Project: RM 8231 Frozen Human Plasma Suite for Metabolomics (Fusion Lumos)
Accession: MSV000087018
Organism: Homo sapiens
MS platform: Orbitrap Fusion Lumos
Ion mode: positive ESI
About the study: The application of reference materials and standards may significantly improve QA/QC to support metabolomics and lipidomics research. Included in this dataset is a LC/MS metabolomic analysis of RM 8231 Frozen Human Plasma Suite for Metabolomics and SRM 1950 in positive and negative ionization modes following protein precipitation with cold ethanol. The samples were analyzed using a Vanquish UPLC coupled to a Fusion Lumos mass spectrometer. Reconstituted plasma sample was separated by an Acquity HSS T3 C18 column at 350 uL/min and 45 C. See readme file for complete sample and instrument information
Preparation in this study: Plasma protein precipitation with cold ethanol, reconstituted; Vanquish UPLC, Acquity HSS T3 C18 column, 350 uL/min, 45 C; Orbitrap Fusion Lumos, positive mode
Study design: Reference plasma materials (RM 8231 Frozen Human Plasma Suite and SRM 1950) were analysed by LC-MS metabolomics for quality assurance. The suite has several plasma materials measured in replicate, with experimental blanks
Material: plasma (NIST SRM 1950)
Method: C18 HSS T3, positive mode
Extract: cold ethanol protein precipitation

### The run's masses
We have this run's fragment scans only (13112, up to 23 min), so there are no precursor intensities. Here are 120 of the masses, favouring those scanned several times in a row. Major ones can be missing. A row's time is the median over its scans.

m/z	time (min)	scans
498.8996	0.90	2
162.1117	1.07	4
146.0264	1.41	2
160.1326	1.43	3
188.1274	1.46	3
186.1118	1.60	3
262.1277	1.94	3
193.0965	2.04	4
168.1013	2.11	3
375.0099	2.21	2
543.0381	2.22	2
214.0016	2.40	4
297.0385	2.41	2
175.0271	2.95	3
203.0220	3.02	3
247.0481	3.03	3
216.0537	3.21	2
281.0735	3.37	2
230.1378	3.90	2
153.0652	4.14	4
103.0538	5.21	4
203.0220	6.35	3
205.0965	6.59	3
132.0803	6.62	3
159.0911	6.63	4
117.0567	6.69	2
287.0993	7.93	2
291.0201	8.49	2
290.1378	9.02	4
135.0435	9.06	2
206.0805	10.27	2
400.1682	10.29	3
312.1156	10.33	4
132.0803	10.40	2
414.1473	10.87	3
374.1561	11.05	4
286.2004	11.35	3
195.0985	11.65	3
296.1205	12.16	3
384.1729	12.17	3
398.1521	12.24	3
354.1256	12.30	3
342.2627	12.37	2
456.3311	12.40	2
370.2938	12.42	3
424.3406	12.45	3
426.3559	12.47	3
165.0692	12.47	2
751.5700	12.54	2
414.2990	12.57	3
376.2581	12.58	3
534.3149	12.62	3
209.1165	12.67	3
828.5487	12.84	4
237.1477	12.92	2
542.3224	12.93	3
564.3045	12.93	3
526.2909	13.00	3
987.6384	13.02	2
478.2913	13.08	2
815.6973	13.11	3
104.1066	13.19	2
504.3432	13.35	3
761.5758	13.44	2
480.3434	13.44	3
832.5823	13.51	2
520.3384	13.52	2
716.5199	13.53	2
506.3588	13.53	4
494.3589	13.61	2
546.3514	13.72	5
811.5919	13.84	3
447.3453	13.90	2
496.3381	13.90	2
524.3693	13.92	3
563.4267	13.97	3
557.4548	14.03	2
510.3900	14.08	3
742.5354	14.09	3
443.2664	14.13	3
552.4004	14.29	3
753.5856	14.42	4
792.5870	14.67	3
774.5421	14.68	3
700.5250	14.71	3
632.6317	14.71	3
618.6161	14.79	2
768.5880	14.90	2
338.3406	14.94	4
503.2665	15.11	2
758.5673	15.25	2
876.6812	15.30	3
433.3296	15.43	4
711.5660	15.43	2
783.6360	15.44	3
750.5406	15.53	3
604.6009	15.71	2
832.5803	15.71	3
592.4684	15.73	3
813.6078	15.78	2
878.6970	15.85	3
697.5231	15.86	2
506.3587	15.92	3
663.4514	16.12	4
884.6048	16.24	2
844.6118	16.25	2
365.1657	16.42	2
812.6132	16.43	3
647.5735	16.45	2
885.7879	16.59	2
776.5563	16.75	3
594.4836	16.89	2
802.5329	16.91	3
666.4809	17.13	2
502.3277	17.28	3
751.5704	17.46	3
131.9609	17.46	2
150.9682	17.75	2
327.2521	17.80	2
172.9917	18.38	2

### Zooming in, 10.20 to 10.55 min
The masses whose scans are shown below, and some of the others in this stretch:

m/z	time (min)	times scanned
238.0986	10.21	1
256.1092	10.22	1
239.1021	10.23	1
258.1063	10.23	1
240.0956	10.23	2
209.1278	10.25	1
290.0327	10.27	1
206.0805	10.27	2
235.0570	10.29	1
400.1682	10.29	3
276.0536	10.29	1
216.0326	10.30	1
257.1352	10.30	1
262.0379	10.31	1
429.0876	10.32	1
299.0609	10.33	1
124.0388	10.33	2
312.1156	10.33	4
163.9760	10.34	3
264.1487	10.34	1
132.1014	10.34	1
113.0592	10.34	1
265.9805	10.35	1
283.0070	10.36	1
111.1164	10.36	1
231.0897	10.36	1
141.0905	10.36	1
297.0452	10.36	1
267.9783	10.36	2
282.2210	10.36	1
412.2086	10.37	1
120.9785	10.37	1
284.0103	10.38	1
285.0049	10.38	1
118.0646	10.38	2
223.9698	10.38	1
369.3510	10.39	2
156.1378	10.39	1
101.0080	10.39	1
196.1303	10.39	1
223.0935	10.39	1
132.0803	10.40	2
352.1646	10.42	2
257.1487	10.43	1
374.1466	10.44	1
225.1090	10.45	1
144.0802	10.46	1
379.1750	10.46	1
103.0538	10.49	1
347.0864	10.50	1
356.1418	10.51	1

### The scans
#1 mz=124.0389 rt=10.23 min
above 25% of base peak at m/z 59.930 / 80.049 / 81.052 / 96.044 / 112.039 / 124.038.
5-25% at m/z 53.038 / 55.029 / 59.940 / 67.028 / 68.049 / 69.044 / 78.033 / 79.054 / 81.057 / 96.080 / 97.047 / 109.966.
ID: Ion C6H6NO2+, likely [M+H]+ of C6H5NO2; structure open. Estimated probability 0.79.
Fragment ions:
  53.038 C4H5+
  68.049 C4H6N+
  78.033 C5H4N+
  80.049 C5H6N+
  96.044 C5H6NO+
  124.038 C6H6NO2+ (precursor)

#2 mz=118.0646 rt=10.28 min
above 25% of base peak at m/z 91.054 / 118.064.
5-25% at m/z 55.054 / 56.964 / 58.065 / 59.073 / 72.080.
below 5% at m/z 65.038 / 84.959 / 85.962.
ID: Best ion formula, uncertain: C8H8N+. Estimated probability 0.68.
Fragment ions:
  65.038 C5H5+
  91.054 C7H7+

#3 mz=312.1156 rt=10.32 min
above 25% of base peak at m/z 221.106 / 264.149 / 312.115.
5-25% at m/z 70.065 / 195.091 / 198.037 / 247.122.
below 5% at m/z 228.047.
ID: Tentatively 6-piperazin-1-ylbenzo[b][1,4]benzothiazepine 11-oxide, O=S1c2ccccc2N=C(N2CCNCC2)c2ccccc21 (C17H17N3OS, [M+H]+). Estimated probability 0.59. Likely class: Benzothiazepines.
Fragment ions:
  70.065 C4H8N+
  195.091 C13H11N2+
  198.037 C12H8NS+
  221.106 C15H13N2+
  247.122 C17H15N2+
  264.149 C17H18N3+
  312.115 C17H18N3OS+ (precursor)
Candidates for C17H17N3OS [M+H]+, with the chance of each:
  59% 6-piperazin-1-ylbenzo[b][1,4]benzothiazepine 11-oxide, O=S1c2ccccc2N=C(N2CCNCC2)c2ccccc21
  41% none of these

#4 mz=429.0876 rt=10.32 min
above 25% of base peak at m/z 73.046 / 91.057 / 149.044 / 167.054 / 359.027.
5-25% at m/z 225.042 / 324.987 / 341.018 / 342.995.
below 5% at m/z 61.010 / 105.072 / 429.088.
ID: Reads as siloxane background ion. Estimated probability 0.95.

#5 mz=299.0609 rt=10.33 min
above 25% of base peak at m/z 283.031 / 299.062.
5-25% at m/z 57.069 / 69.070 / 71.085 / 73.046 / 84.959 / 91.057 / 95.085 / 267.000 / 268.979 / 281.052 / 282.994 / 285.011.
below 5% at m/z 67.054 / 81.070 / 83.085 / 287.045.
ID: Small ions: 95.085 C7H11+, 83.085 C6H11+, 81.070 C6H9+, 71.085 C5H11+, 69.070 C5H9+, 67.054 C5H7+, 57.069 C4H9+. Formula: undetermined. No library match.

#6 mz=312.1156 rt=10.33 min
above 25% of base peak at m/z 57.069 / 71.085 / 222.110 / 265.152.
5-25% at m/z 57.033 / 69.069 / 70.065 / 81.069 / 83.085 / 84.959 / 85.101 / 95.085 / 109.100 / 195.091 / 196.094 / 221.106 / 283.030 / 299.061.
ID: Best ion formula, uncertain: C17H18N3OS+. This scan alone may not settle the call. Some main peaks are unassigned, so the spectrum may be mixed.

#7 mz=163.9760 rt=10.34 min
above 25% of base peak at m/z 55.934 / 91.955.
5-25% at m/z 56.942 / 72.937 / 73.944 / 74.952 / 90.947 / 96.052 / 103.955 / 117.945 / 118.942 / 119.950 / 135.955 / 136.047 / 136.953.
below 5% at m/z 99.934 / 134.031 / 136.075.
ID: Reads as inorganic or metal-containing ion. Estimated probability 0.80.

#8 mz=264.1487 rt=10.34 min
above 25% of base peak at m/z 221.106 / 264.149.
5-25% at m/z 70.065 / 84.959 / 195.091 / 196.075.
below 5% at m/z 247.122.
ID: Ion formula C17H18N3+; adduct and structure open. Estimated probability 1.00. Likely class: Diazinanes.
Fragment ions:
  70.065 C4H8N+
  195.091 C13H11N2+
  221.106 C15H13N2+
  264.149 C17H18N3+ (precursor)

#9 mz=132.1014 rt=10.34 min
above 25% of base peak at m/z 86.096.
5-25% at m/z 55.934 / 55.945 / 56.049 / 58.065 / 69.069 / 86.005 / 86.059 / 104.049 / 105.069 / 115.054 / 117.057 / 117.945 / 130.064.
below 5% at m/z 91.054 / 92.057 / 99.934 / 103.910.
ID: [M+H]+ of C6H13NO2; a weak lead is Isoleucine, CCC(C)C(N)C(=O)O or something close to it. Estimated probability 0.53. Likely class: Carboxylic acids and derivatives.
Fragment ions:
  56.049 C3H6N+
  58.065 C3H8N+
  69.069 C5H9+
  86.059 C4H8NO+
  86.096 C5H12N+

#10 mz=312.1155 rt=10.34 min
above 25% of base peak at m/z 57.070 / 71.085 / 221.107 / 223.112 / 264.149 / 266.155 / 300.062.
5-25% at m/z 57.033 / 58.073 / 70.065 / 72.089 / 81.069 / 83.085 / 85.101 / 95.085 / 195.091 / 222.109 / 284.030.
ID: Tentatively 6-piperazin-1-ylbenzo[b][1,4]benzothiazepine 11-oxide, O=S1c2ccccc2N=C(N2CCNCC2)c2ccccc21 (C17H17N3OS, [M+H]+).

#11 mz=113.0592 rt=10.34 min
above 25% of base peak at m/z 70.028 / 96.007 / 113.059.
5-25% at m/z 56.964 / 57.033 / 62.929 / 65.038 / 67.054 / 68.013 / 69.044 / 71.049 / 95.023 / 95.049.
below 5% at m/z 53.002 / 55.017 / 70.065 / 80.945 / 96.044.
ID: Ion C6H9O2+, likely [M+H]+ of C6H8O2; structure open.

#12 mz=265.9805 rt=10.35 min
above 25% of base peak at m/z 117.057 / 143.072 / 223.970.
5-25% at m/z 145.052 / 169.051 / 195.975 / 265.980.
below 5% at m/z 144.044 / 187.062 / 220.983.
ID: Ion C11H9BrNO2+, likely [M+H]+ of C11H8BrNO2; structure open. Estimated probability 0.73.
Fragment ions:
  117.057 C8H7N+•
  143.072 C10H9N+•
  145.052 C9H7NO+•
  195.975 C8H7BrN+
  223.970 C9H7BrNO+
  265.980 C11H9BrNO2+ (precursor)

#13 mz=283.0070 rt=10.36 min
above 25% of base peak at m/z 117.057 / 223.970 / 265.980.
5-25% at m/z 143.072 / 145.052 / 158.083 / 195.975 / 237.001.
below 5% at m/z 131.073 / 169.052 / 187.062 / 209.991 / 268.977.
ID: [M+H]+ of C11H11BrN2O2; a weak lead is 5-Bromo-tryptophan, NC(Cc1c[nH]c2ccc(Br)cc12)C(=O)O or something close to it. Estimated probability 0.51. Likely class: Indoles and derivatives.
Fragment ions:
  117.057 C8H7N+•
  143.072 C10H9N+•
  195.975 C8H7BrN+
  209.991 C9H9BrN+
  223.970 C9H7BrNO+
  237.001 C10H10BrN2+
  265.980 C11H9BrNO2+
Candidates for C11H11BrN2O2 [M+H]+, with the chance of each:
  22% 5-Bromo-tryptophan, NC(Cc1c[nH]c2ccc(Br)cc12)C(=O)O
  18% 2-amino-3-(6-bromo-1H-indol-3-yl)propanoic acid, NC(Cc1c[nH]c2cc(Br)ccc12)C(=O)O
  60% none of these

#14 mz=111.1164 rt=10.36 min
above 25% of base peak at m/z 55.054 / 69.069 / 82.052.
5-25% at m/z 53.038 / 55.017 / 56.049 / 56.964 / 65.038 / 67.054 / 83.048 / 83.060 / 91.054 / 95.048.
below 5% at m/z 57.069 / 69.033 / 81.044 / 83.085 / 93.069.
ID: Ion formula C8H15+; adduct and structure open. May be an in-source fragment. Estimated probability 0.97.
Fragment ions:
  53.038 C4H5+
  55.054 C4H7+
  57.069 C4H9+
  67.054 C5H7+
  69.069 C5H9+

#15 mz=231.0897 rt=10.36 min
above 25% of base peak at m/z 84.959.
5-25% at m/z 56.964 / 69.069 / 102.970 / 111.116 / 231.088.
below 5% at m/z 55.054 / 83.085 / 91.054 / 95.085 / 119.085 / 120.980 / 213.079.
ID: Likely calcium adduct ion: CaC9H19O4+. Estimated probability 0.54.

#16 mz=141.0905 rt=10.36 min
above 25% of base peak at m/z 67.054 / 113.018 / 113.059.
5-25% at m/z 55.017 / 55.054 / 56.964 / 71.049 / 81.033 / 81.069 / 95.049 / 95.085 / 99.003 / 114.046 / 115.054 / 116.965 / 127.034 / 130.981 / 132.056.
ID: Ion C8H13O2+, likely [M+H]+ of C8H12O2; structure open. Estimated probability 0.91.
Fragment ions:
  55.017 C3H3O+
  55.054 C4H7+
  67.054 C5H7+
  71.049 C4H7O+
  81.033 C5H5O+
  81.069 C6H9+
  95.049 C6H7O+
  95.085 C7H11+
  113.059 C6H9O2+
Candidates for C8H12O2 [M+H]+, with the chance of each:
  10% 3-Ethoxy-2-cyclohexen-1-one, CCOC1=CC(=O)CCC1
  4% ethyl hex-5-ynoate, C#CCCCC(=O)OCC
  86% none of these

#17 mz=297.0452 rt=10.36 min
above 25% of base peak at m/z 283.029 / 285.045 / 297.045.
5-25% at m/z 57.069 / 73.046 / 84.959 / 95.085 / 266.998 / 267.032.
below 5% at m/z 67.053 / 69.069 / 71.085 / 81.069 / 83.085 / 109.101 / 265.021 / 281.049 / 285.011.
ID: Small ions: 95.085 C7H11+, 57.069 C4H9+. Formula: undetermined. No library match.

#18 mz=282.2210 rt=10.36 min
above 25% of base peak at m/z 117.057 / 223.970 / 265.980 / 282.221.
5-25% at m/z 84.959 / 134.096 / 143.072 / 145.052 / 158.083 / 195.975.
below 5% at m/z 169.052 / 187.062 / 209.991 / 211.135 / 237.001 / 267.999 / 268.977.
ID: Ion formula C20H28N+; adduct and structure open. This scan alone may not settle the call. Some main peaks are unassigned, so the spectrum may be mixed.

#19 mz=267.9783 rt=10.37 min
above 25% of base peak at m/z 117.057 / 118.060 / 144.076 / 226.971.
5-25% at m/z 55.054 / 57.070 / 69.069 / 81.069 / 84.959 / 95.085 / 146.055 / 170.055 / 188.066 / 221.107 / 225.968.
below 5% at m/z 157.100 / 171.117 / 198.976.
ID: Precursor loses C2H2O to 225.968. Small ions: 57.070 C4H9+, 55.054 C4H7+. Formula: undetermined. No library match.

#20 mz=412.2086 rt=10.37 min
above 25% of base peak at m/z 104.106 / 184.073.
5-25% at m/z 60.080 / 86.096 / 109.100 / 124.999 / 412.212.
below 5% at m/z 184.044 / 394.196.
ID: A weak lead: LPC 9:1;O, C17H34NO8P, [M+H]+. Estimated probability 0.75.
Fragment ions:
  60.080 C3H10N+
  86.096 C5H12N+
  104.106 C5H14NO+
  109.100 C8H13+
  124.999 C2H6O4P+
  184.073 C5H15NO4P+

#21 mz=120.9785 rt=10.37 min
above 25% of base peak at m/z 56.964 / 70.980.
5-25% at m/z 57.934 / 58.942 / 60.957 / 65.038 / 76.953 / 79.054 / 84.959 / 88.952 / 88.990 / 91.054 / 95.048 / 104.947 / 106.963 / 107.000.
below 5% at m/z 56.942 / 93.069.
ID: Reads as inorganic or metal-containing ion. This scan alone may not settle the call. Estimated probability 0.78.

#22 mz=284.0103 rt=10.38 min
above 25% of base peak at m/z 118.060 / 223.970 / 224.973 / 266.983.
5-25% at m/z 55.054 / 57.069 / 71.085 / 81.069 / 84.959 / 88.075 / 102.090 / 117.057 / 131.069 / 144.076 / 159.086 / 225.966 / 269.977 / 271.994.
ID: Ion formula C11H12BrN2O2+; adduct and structure open. The selected precursor is its M+1 isotope peak.

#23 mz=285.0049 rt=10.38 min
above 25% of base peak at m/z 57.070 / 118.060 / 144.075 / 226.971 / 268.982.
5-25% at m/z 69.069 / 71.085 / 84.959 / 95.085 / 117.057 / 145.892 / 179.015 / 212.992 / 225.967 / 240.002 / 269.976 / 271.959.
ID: Small ions: 71.085 C5H11+, 69.069 C5H9+, 57.070 C4H9+. Formula: undetermined. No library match.

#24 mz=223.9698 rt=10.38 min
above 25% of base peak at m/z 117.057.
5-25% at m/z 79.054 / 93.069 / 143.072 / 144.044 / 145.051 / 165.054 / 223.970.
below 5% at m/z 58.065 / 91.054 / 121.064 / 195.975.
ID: Ion C9H7BrNO+, likely [M+H]+ of C9H6BrNO; structure open. Estimated probability 0.98.
Fragment ions:
  79.054 C6H7+
  117.057 C8H7N+•
  144.044 C9H6NO+
  145.051 C9H7NO+•
  223.970 C9H7BrNO+ (precursor)

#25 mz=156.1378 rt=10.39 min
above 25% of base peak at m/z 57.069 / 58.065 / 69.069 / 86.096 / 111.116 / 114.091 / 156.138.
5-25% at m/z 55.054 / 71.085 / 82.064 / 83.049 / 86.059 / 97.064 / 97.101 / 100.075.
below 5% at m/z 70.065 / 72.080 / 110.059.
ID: Ion formula C9H18NO+; adduct and structure open. Estimated probability 1.00.
Fragment ions:
  55.054 C4H7+
  57.069 C4H9+
  58.065 C3H8N+
  69.069 C5H9+
  70.065 C4H8N+
  71.085 C5H11+
  72.080 C4H10N+
  82.064 C5H8N+
  83.049 C5H7O+
  86.059 C4H8NO+
  86.096 C5H12N+
  97.064 C6H9O+
  97.101 C7H13+
  100.075 C5H10NO+
  111.116 C8H15+
  114.091 C6H12NO+
  156.138 C9H18NO+ (precursor)

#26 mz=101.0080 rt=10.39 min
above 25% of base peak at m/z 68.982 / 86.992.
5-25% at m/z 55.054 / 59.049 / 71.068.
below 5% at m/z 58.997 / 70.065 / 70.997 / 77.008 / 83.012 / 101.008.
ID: Likely magnesium adduct ion: MgC2H5O3+. Estimated probability 0.97.

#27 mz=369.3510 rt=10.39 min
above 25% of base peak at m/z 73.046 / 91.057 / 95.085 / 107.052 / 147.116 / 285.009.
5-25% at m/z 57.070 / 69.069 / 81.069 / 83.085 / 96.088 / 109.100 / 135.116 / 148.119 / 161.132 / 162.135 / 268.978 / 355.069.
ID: Ion formula C27H45+; adduct and structure open. This scan alone may not settle the call. Some main peaks are unassigned, so the spectrum may be mixed.

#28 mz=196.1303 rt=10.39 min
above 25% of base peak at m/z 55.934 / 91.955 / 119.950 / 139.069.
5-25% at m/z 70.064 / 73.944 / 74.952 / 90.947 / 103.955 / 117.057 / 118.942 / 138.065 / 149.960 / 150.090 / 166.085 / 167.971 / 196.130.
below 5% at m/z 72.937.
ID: Small ions: 150.090 C9H12NO+, 138.065 C6H8N3O+, 70.064 C4H8N+. Formula: undetermined. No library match.

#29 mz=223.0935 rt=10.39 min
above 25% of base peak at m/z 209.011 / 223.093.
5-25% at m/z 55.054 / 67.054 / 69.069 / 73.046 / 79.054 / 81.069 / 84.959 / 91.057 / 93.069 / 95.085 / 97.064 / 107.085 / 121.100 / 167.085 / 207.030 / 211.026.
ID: Ion C10H16NaO4+, likely [M+Na]+ of C10H16O4; structure open. Some main peaks are unassigned, so the spectrum may be mixed.

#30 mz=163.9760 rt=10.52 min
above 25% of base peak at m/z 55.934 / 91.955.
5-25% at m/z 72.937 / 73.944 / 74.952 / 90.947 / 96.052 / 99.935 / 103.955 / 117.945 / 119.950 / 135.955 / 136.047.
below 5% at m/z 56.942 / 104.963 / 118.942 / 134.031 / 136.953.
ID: Reads as inorganic or metal-containing ion. Estimated probability 0.80.

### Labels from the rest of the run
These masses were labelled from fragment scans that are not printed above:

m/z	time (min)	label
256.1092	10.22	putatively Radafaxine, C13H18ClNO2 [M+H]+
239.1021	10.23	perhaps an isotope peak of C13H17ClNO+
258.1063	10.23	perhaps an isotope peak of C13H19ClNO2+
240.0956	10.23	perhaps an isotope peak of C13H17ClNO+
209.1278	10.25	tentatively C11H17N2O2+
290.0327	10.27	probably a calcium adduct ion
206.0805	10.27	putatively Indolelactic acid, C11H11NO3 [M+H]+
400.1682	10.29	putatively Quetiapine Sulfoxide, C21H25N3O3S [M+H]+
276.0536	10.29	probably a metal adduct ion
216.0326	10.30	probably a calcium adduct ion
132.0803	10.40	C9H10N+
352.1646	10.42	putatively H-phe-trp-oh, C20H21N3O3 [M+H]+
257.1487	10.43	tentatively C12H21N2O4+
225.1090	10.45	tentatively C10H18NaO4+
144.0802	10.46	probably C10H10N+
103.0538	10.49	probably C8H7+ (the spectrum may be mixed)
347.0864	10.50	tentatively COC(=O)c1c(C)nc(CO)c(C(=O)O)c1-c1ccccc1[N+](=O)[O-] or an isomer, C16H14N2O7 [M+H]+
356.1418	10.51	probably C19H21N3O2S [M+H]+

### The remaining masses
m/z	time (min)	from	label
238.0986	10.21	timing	probably [M+H-H2O]+ of the molecule that gives 256.1092 (putatively Radafaxine)
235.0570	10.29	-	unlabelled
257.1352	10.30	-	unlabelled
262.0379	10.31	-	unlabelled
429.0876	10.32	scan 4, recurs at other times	probably a siloxane background ion (perhaps background, or a peak's tail)
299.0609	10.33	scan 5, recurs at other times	unlabelled (perhaps background, or a peak's tail)
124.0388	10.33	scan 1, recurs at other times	probably C6H5NO2 [M+H]+ (perhaps background, or a peak's tail)
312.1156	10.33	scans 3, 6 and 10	tentatively 6-piperazin-1-ylbenzo[b][1,4]benzothiazepine 11-oxide, C17H17N3OS [M+H]+
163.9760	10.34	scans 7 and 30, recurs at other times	probably an inorganic or metal-containing ion (perhaps background, or a peak's tail)
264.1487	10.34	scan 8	C17H18N3+
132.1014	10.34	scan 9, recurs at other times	tentatively Isoleucine or an isomer, C6H13NO2 [M+H]+ (perhaps background, or a peak's tail)
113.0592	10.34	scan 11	probably C6H8O2 [M+H]+
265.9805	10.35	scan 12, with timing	probably [M+H-NH3]+ of the molecule that gives 283.0070 (tentatively 5-Bromo-tryptophan or an isomer)
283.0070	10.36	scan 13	tentatively 5-Bromo-tryptophan or an isomer, C11H11BrN2O2 [M+H]+
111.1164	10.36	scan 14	C8H15+
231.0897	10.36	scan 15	probably a calcium adduct ion
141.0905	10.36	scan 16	probably C8H12O2 [M+H]+
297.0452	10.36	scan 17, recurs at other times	unlabelled (perhaps background, or a peak's tail)
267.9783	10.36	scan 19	unlabelled
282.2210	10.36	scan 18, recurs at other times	probably C20H28N+ (the spectrum may be mixed) (perhaps background, or a peak's tail)
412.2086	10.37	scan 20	tentatively LPC 9:1;O, C17H34NO8P [M+H]+
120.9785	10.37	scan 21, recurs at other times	probably an inorganic or metal-containing ion (perhaps background, or a peak's tail)
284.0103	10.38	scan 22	perhaps an isotope peak of C11H12BrN2O2+
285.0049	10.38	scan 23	unlabelled
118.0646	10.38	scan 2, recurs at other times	tentatively C8H8N+ (perhaps background, or a peak's tail)
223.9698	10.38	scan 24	probably C9H6BrNO [M+H]+
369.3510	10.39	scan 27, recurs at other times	probably C27H45+ (the spectrum may be mixed) (perhaps background, or a peak's tail)
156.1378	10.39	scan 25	C9H18NO+
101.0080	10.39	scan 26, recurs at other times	probably a magnesium adduct ion (perhaps background, or a peak's tail)
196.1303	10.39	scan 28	unlabelled
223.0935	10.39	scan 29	probably C10H16O4 [M+Na]+ (the spectrum may be mixed)
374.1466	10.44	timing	probably [M+Na]+ of the molecule that gives 352.1646 (putatively H-phe-trp-oh)
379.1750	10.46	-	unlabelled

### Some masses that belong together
- At 10.22 min, 2 masses probably come from one molecule, putatively Radafaxine (C13H18ClNO2): 256.1092 [M+H]+ and 238.0986 [M+H-H2O]+.
- At 10.36 min, 2 masses probably come from one molecule, tentatively 5-Bromo-tryptophan or an isomer (C11H11BrN2O2): 283.0070 [M+H]+ and 265.9805 [M+H-NH3]+.
- At 10.42 min, 2 masses probably come from one molecule, putatively H-phe-trp-oh (C20H21N3O3): 352.1646 [M+H]+ and 374.1466 [M+Na]+.